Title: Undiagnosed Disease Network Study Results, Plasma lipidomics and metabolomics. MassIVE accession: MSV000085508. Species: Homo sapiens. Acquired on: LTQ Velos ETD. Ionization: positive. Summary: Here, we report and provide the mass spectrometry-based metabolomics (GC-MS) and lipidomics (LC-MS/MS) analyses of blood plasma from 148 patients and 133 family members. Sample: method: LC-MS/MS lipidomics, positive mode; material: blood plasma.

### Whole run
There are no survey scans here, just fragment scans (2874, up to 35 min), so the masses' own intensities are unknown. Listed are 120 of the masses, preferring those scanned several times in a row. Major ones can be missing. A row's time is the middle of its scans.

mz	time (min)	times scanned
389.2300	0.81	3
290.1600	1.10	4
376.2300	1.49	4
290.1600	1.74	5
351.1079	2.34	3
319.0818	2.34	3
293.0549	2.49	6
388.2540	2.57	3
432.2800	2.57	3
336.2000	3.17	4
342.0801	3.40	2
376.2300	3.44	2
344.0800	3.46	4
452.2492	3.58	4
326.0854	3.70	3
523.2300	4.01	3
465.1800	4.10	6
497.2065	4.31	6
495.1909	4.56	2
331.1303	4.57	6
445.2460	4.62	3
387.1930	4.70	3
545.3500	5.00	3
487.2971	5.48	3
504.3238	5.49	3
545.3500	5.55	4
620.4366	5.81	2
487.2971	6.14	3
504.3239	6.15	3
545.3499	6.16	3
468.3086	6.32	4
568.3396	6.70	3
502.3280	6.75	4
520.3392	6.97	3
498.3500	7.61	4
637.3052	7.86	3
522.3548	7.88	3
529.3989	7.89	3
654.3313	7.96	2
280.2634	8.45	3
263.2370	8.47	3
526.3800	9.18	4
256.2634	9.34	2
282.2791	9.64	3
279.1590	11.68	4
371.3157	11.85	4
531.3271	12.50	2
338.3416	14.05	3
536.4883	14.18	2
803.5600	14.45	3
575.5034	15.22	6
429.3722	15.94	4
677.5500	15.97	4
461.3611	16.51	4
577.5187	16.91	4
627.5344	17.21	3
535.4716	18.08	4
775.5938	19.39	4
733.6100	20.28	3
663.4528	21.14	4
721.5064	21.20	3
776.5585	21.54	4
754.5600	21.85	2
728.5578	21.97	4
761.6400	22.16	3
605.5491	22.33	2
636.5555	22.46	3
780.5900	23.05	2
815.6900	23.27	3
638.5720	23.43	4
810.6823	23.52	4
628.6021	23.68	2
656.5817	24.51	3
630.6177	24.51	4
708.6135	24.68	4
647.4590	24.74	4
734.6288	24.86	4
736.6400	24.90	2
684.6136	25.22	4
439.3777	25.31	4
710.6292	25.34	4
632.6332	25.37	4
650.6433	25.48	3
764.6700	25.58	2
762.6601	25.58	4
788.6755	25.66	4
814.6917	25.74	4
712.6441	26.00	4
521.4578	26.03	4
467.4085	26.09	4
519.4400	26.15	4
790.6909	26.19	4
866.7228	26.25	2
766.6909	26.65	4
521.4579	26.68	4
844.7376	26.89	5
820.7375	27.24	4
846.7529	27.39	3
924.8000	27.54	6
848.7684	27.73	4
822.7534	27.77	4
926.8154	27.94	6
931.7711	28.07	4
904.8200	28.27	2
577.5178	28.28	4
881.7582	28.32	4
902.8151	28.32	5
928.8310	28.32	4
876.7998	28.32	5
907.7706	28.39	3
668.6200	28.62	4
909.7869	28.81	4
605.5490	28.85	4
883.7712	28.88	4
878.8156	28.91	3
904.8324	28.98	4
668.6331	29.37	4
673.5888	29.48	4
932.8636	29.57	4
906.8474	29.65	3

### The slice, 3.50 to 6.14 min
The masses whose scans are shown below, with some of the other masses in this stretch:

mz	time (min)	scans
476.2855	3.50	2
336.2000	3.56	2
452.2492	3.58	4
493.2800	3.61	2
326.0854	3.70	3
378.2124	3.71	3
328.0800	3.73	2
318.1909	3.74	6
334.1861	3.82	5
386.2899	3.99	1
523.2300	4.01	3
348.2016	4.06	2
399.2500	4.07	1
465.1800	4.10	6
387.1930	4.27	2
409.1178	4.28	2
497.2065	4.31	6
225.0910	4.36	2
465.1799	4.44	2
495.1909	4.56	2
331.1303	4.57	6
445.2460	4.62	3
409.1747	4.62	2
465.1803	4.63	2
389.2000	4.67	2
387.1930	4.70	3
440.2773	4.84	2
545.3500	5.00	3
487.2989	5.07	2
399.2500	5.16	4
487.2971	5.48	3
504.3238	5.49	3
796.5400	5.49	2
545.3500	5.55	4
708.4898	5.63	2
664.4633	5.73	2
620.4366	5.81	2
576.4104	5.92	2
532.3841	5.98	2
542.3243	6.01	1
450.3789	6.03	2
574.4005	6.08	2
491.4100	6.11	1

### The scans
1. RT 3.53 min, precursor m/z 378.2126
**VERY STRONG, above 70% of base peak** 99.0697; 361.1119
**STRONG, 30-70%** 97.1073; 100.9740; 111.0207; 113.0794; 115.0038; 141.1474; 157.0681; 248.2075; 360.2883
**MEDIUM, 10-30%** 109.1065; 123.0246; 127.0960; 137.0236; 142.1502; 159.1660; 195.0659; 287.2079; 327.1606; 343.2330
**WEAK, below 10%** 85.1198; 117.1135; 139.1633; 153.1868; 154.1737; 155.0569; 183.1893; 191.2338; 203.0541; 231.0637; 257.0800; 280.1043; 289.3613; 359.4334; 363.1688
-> Best ion formula, uncertain: C17H32NO8+. A better scan would help confirm this. Some main peaks are unassigned, so the spectrum may be mixed.

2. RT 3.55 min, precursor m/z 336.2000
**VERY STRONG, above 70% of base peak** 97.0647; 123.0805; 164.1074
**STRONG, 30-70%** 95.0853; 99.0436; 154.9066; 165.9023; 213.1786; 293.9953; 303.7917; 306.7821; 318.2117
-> Best ion formula, uncertain: C15H30NO7+. A better scan would help confirm this. Confidence 0.65.
Fragment ions:
- 164.1074 C10H14NO+
- 123.0805 C8H11O+
- 99.0436 C5H7O2+
- 97.0647 C6H9O+
- 95.0853 C7H11+

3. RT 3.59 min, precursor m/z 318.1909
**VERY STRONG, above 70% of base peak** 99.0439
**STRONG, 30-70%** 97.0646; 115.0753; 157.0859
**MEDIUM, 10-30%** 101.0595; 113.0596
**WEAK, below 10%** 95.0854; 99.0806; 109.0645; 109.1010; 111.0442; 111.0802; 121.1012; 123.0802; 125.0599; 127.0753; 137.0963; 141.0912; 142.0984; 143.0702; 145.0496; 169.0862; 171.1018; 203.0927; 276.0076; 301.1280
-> C15H28NO6+; most likely C15H24O6 as [M+NH4]+. No structure assigned. Confidence 0.88.
Possible structures for C15H24O6 [M+NH4]+ (probability):
- CC=COC1C(C2COC(C)(C)O2)OC2OC(C)(C)OC21: 0.11
- none of these: 0.89
Fragment ions:
- 169.0862 C9H13O3+
- 157.0859 C8H13O3+
- 145.0496 C6H9O4+
- 143.0702 C7H11O3+
- 141.0912 C8H13O2+
- 127.0753 C7H11O2+
- 125.0599 C7H9O2+
- 123.0802 C8H11O+
- 115.0753 C6H11O2+
- 113.0596 C6H9O2+
- 109.1010 C8H13+
- 109.0645 C7H9O+
- 101.0595 C5H9O2+
- 99.0439 C5H7O2+
- 97.0646 C6H9O+
- 95.0854 C7H11+

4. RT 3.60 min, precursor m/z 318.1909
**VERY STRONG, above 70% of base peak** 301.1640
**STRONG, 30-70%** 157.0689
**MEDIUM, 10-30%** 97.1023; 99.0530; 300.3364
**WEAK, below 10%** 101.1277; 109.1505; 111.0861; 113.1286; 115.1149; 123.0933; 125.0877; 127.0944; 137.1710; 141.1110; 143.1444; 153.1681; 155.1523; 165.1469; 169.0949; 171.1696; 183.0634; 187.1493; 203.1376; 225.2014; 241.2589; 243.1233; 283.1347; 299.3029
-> Best ion formula, uncertain: C15H28NO6+. A better scan would help confirm this. Confidence 0.74.
Fragment ions:
- 301.1640 C15H25O6+ (NH3 lost)
- 243.1233 C12H19O5+ (C3H9NO lost)

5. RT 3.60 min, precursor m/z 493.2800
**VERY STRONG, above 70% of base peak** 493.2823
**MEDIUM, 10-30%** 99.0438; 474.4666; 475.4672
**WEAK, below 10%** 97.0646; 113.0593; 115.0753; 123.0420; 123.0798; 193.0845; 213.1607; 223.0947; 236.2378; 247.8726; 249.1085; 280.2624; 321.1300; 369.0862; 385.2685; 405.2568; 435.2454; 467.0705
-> Fragments with one fitting formula: 115.0753 C6H11O2+, 99.0438 C5H7O2+, 97.0646 C6H9O+. No confident formula. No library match.

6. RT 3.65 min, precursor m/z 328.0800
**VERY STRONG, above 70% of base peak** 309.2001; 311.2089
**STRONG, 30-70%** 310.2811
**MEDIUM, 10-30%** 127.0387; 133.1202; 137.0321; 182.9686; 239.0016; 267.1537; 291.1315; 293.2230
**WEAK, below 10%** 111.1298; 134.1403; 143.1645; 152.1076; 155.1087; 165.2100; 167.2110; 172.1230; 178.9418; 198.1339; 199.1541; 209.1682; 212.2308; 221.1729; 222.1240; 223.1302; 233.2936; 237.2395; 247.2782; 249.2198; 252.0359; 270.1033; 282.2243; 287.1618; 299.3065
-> Fragments with one fitting formula: 127.0387 C6H7O3+. No confident formula. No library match.

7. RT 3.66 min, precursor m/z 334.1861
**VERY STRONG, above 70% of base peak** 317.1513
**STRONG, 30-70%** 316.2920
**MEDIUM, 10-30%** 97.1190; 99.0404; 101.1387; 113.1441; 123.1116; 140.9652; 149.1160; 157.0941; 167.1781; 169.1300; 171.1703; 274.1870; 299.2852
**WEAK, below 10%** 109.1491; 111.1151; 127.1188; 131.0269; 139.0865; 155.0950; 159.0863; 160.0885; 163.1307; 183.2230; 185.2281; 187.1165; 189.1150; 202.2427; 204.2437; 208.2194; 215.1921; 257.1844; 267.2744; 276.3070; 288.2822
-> Composition C15H28NO7+; not identified further. A better scan would help confirm this. Some main peaks are unassigned, so the spectrum may be mixed.

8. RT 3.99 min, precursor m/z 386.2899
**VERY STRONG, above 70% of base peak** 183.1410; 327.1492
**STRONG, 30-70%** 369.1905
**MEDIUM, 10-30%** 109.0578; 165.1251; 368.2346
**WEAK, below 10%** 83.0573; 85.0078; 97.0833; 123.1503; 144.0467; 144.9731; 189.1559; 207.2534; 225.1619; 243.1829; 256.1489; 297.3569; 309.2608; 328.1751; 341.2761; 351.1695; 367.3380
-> Best ion formula, uncertain: C21H40NO5+. Another ion of the same compound would help confirm this. Some main peaks are unassigned, so the spectrum may be mixed.

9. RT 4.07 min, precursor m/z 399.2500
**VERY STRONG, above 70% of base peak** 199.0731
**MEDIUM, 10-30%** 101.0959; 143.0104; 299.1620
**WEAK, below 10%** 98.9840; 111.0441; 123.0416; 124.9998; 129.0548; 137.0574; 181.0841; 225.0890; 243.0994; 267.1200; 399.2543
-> Formula C18H39O7P, ion [M+H]+. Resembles Tri(butoxyethyl)phosphate (CCCCOCCOP(=O)(OCCOCCCC)OCCOCCCC) but not peak for peak; possibly an isomer. Class: Organic acids and derivatives > Organic phosphoric acids and derivatives.
Fragment ions:
- 399.2543 precursor
- 299.1620 C12H28O6P+
- 243.0994 C8H20O6P+
- 225.0890 C8H18O5P+
- 199.0731 C6H16O5P+
- 143.0104 C2H8O5P+
- 124.9998 C2H6O4P+
- 101.0959 C6H13O+
- 98.9840 H4O4P+

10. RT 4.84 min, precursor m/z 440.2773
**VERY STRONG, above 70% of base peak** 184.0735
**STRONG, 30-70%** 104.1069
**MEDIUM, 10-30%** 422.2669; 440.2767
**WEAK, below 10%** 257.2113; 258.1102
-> lysophosphatidylcholine; LPC 12:0; C20H42NO7P; [M+H]+.
Fragment ions:
- 440.2767 precursor
- 422.2669 C20H41NO6P+ (H2O lost)
- 257.2113 C15H29O3+
- 184.0735 C5H15NO4P+
- 104.1069 C5H14NO+

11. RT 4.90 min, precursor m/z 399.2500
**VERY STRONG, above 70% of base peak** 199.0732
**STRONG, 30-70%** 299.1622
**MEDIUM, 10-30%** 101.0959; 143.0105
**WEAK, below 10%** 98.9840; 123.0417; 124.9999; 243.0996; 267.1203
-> [M+H]+, C18H39O7P, C(COP(=O)(OCCOCCCC)OCCOCCCC)OCCCC, Tri(butoxyethyl)phosphate [level 2].
Fragment ions:
- 299.1622 C12H28O6P+
- 243.0996 C8H20O6P+
- 199.0732 C6H16O5P+
- 143.0105 C2H8O5P+
- 124.9999 C2H6O4P+
- 101.0959 C6H13O+
- 98.9840 H4O4P+

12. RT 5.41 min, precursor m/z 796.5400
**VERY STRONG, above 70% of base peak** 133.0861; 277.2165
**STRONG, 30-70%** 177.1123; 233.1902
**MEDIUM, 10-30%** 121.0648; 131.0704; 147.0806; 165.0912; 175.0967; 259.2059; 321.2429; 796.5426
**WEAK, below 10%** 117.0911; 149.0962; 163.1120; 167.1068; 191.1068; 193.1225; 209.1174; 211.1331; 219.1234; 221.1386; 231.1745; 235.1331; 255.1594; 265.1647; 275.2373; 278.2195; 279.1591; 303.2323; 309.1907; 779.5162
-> C40H78NO14+; most likely C40H74O14 as [M+NH4]+. No structure assigned. Confidence 0.92.
Possible structures for C40H74O14 [M+NH4]+ (probability):
- Triton X-100.13, CC(C)(C)CC(C)(C)c1ccc(OCCOCCOCCOCCOCCOCCOCCOCCOCCOCCOCCOCCOCCO)cc1: 0.46
- CCCCCCCCc1ccc(OCCOCCOCCOCCOCCOCCOCCOCCOCCOCCOCCOCCOCCO)cc1: 0.13
- none of these: 0.41
Fragment ions:
- 796.5426 precursor
- 779.5162 C40H75O14+ (NH3 lost)
- 321.2429 C20H33O3+
- 303.2323 C20H31O2+
- 277.2165 C18H29O2+
- 275.2373 C19H31O+
- 259.2059 C18H27O+
- 255.1594 C14H23O4+
- 235.1331 C14H19O3+
- 233.1902 C16H25O+
- 221.1386 C10H21O5+
- 211.1331 C12H19O3+
- 209.1174 C12H17O3+
- 193.1225 C12H17O2+
- 191.1068 C12H15O2+
- 177.1123 C8H17O4+
- 175.0967 C8H15O4+
- 167.1068 C10H15O2+
- 165.0912 C10H13O2+
- 149.0962 C10H13O+
- 147.0806 C10H11O+
- 133.0861 C6H13O3+
- 131.0704 C6H11O3+
- 121.0648 C8H9O+

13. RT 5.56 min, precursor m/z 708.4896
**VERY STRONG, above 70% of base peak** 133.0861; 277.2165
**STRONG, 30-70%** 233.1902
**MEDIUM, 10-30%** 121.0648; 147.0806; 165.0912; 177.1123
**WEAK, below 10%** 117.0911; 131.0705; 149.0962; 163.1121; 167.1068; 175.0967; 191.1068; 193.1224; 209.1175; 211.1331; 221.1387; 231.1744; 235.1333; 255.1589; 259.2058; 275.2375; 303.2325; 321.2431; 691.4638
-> C36H70NO12+; most likely C36H66O12 as [M+NH4]+. No structure assigned. Confidence 0.90.
Possible structures for C36H66O12 [M+NH4]+ (probability):
- Octoxynol-11, CC(C)(C)CC(C)(C)c1ccc(OCCOCCOCCOCCOCCOCCOCCOCCOCCOCCOCCO)cc1: 0.44
- CCCCCCCCc1ccc(OCCOCCOCCOCCOCCOCCOCCOCCOCCOCCOCCO)cc1: 0.20
- none of these: 0.36
Fragment ions:
- 321.2431 C20H33O3+
- 277.2165 C18H29O2+
- 275.2375 C19H31O+
- 259.2058 C18H27O+
- 233.1902 C16H25O+
- 211.1331 C12H19O3+
- 209.1175 C12H17O3+
- 191.1068 C12H15O2+
- 177.1123 C8H17O4+
- 175.0967 C8H15O4+
- 167.1068 C10H15O2+
- 165.0912 C10H13O2+
- 149.0962 C10H13O+
- 147.0806 C10H11O+
- 133.0861 C6H13O3+
- 131.0705 C6H11O3+
- 121.0648 C8H9O+

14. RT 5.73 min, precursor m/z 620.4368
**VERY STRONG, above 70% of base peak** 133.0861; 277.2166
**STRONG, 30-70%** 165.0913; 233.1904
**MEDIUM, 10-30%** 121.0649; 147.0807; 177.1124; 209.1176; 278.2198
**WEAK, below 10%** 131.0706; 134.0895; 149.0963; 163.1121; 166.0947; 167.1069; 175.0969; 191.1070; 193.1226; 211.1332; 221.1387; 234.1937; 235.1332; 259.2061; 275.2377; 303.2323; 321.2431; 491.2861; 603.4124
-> C32H62NO10+; most likely C32H58O10 as [M+NH4]+. No structure assigned. Confidence 1.00. Likely class: Benzene and substituted derivatives.
Possible structures for C32H58O10 [M+NH4]+ (probability):
- Igepal CA, CC(C)(C)CC(C)(C)c1ccc(OCCOCCOCCOCCOCCOCCOCCOCCOCCO)cc1: 0.44
- CCCCCCCCc1ccc(OCCOCCOCCOCCOCCOCCOCCOCCOCCO)cc1: 0.14
- none of these: 0.42
Fragment ions:
- 603.4124 C32H59O10+ (NH3 lost)
- 491.2861 C24H43O10+
- 321.2431 C20H33O3+
- 277.2166 C18H29O2+
- 259.2061 C18H27O+
- 233.1904 C16H25O+
- 221.1387 C10H21O5+
- 209.1176 C12H17O3+
- 191.1070 C12H15O2+
- 177.1124 C8H17O4+
- 175.0969 C8H15O4+
- 167.1069 C10H15O2+
- 165.0913 C10H13O2+
- 149.0963 C10H13O+
- 147.0807 C10H11O+
- 133.0861 C6H13O3+
- 131.0706 C6H11O3+
- 121.0649 C8H9O+

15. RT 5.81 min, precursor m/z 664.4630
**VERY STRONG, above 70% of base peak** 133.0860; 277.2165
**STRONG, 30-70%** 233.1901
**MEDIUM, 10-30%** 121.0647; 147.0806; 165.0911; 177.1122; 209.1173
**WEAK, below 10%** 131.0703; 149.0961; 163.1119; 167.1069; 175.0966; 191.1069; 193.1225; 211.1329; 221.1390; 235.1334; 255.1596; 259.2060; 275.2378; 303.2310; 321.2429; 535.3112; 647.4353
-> C34H66NO11+; most likely C34H62O11 as [M+NH4]+. No structure assigned. Confidence 0.97. Likely class: Benzene and substituted derivatives.
Possible structures for C34H62O11 [M+NH4]+ (probability):
- Oxtoxynol-10, CC(C)(C)CC(C)(C)c1ccc(OCCOCCOCCOCCOCCOCCOCCOCCOCCOCCO)cc1: 0.47
- CCCCCCCCc1ccc(OCCOCCOCCOCCOCCOCCOCCOCCOCCOCCO)cc1: 0.09
- CCCCCC(C)(C)c1ccc(OCCOCCOCCOCCOCCOCCOCCOCCOCCOCCO)cc1: 0.03
- none of these: 0.41
Fragment ions:
- 321.2429 C20H33O3+
- 277.2165 C18H29O2+
- 259.2060 C18H27O+
- 233.1901 C16H25O+
- 221.1390 C10H21O5+
- 209.1173 C12H17O3+
- 191.1069 C12H15O2+
- 177.1122 C8H17O4+
- 175.0966 C8H15O4+
- 167.1069 C10H15O2+
- 165.0911 C10H13O2+
- 149.0961 C10H13O+
- 147.0806 C10H11O+
- 133.0860 C6H13O3+
- 131.0703 C6H11O3+
- 121.0647 C8H9O+

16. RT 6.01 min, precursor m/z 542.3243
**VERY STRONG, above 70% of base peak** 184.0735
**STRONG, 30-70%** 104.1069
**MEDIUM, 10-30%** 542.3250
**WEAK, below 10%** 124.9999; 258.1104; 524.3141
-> Fragments are those of a lysophosphatidylcholine. Mass fits LPC 20:5, C28H48NO7P, as [M+H]+.
Fragment ions:
- 542.3250 precursor
- 524.3141 C28H47NO6P+ (H2O lost)
- 184.0735 C5H15NO4P+
- 104.1069 C5H14NO+

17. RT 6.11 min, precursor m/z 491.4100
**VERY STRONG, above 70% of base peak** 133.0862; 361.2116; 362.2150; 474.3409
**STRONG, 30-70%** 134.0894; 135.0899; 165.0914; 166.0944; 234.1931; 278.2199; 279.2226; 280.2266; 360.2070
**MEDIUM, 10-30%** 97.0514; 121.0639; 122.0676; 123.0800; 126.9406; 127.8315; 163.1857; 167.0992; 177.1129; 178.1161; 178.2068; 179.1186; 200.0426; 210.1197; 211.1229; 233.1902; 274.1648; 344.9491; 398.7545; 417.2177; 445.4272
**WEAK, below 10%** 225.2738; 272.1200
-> Fragments with one fitting formula: 165.0914 C10H13O2+, 133.0862 C6H13O3+. Possible markers: 133.0862 (polyethylene glycol unit). No confident formula. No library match.

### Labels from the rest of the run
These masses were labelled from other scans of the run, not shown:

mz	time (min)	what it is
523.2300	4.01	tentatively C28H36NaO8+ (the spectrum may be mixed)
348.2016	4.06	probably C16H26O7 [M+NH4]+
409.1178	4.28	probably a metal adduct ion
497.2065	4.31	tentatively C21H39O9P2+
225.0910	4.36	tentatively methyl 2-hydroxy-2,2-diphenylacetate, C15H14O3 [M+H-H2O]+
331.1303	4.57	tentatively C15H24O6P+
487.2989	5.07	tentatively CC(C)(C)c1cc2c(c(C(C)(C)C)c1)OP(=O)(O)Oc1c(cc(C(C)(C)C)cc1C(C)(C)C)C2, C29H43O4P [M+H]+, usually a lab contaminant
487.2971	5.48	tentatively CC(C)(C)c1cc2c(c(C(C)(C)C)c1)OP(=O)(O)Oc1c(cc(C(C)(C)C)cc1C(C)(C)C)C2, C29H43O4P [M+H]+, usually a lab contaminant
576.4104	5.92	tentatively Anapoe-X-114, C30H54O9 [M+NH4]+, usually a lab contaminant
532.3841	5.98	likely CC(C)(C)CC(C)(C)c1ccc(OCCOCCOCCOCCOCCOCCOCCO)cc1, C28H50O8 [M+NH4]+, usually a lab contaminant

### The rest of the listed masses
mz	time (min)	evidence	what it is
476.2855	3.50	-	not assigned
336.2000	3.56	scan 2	tentatively C15H30NO7+
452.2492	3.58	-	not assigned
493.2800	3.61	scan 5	not assigned
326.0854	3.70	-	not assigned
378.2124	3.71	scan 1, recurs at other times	tentatively C17H32NO8+ (the spectrum may be mixed) (perhaps background, or a peak's tail)
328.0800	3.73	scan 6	not assigned
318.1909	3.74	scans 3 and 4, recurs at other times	probably C15H24O6 [M+NH4]+ (perhaps background, or a peak's tail)
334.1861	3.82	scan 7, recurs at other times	probably C15H28NO7+ (the spectrum may be mixed) (perhaps background, or a peak's tail)
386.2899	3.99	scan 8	tentatively C21H40NO5+ (the spectrum may be mixed)
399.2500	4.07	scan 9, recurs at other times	tentatively Tri(butoxyethyl)phosphate or an isomer, C18H39O7P [M+H]+, usually a lab contaminant (perhaps background, or a peak's tail)
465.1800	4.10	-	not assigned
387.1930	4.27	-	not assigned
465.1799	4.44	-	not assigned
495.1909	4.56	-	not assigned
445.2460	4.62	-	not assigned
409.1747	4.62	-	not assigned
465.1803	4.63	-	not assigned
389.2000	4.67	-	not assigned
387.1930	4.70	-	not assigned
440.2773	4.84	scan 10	LPC 12:0, C20H42NO7P [M+H]+
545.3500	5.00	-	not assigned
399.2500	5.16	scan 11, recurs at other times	putatively Tri(butoxyethyl)phosphate, C18H39O7P [M+H]+, usually a lab contaminant (perhaps background, or a peak's tail)
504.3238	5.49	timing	probably [M+NH4]+ of the molecule that gives 487.2971 (C29H43O4P), usually a lab contaminant
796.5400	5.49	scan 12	probably C40H74O14 [M+NH4]+, in a PEG-type series, so probably a contaminant
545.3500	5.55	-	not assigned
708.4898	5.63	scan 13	probably C36H66O12 [M+NH4]+, in a PEG-type series, so probably a contaminant
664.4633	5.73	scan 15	probably C34H62O11 [M+NH4]+, in a PEG-type series, so probably a contaminant
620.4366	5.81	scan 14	probably C32H58O10 [M+NH4]+, in a PEG-type series, so probably a contaminant
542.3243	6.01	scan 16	LPC 20:5, C28H48NO7P [M+H]+
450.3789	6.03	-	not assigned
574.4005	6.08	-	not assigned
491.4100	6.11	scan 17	not assigned

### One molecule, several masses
- At 5.48 min, 2 masses probably come from one molecule, tentatively CC(C)(C)c1cc2c(c(C(C)(C)C)c1)OP(=O)(O)Oc1c(cc(C(C)(C)C)cc1C(C)(C)C)C2 (C29H43O4P), usually a lab contaminant: 487.2971 [M+H]+ and 504.3238 [M+NH4]+.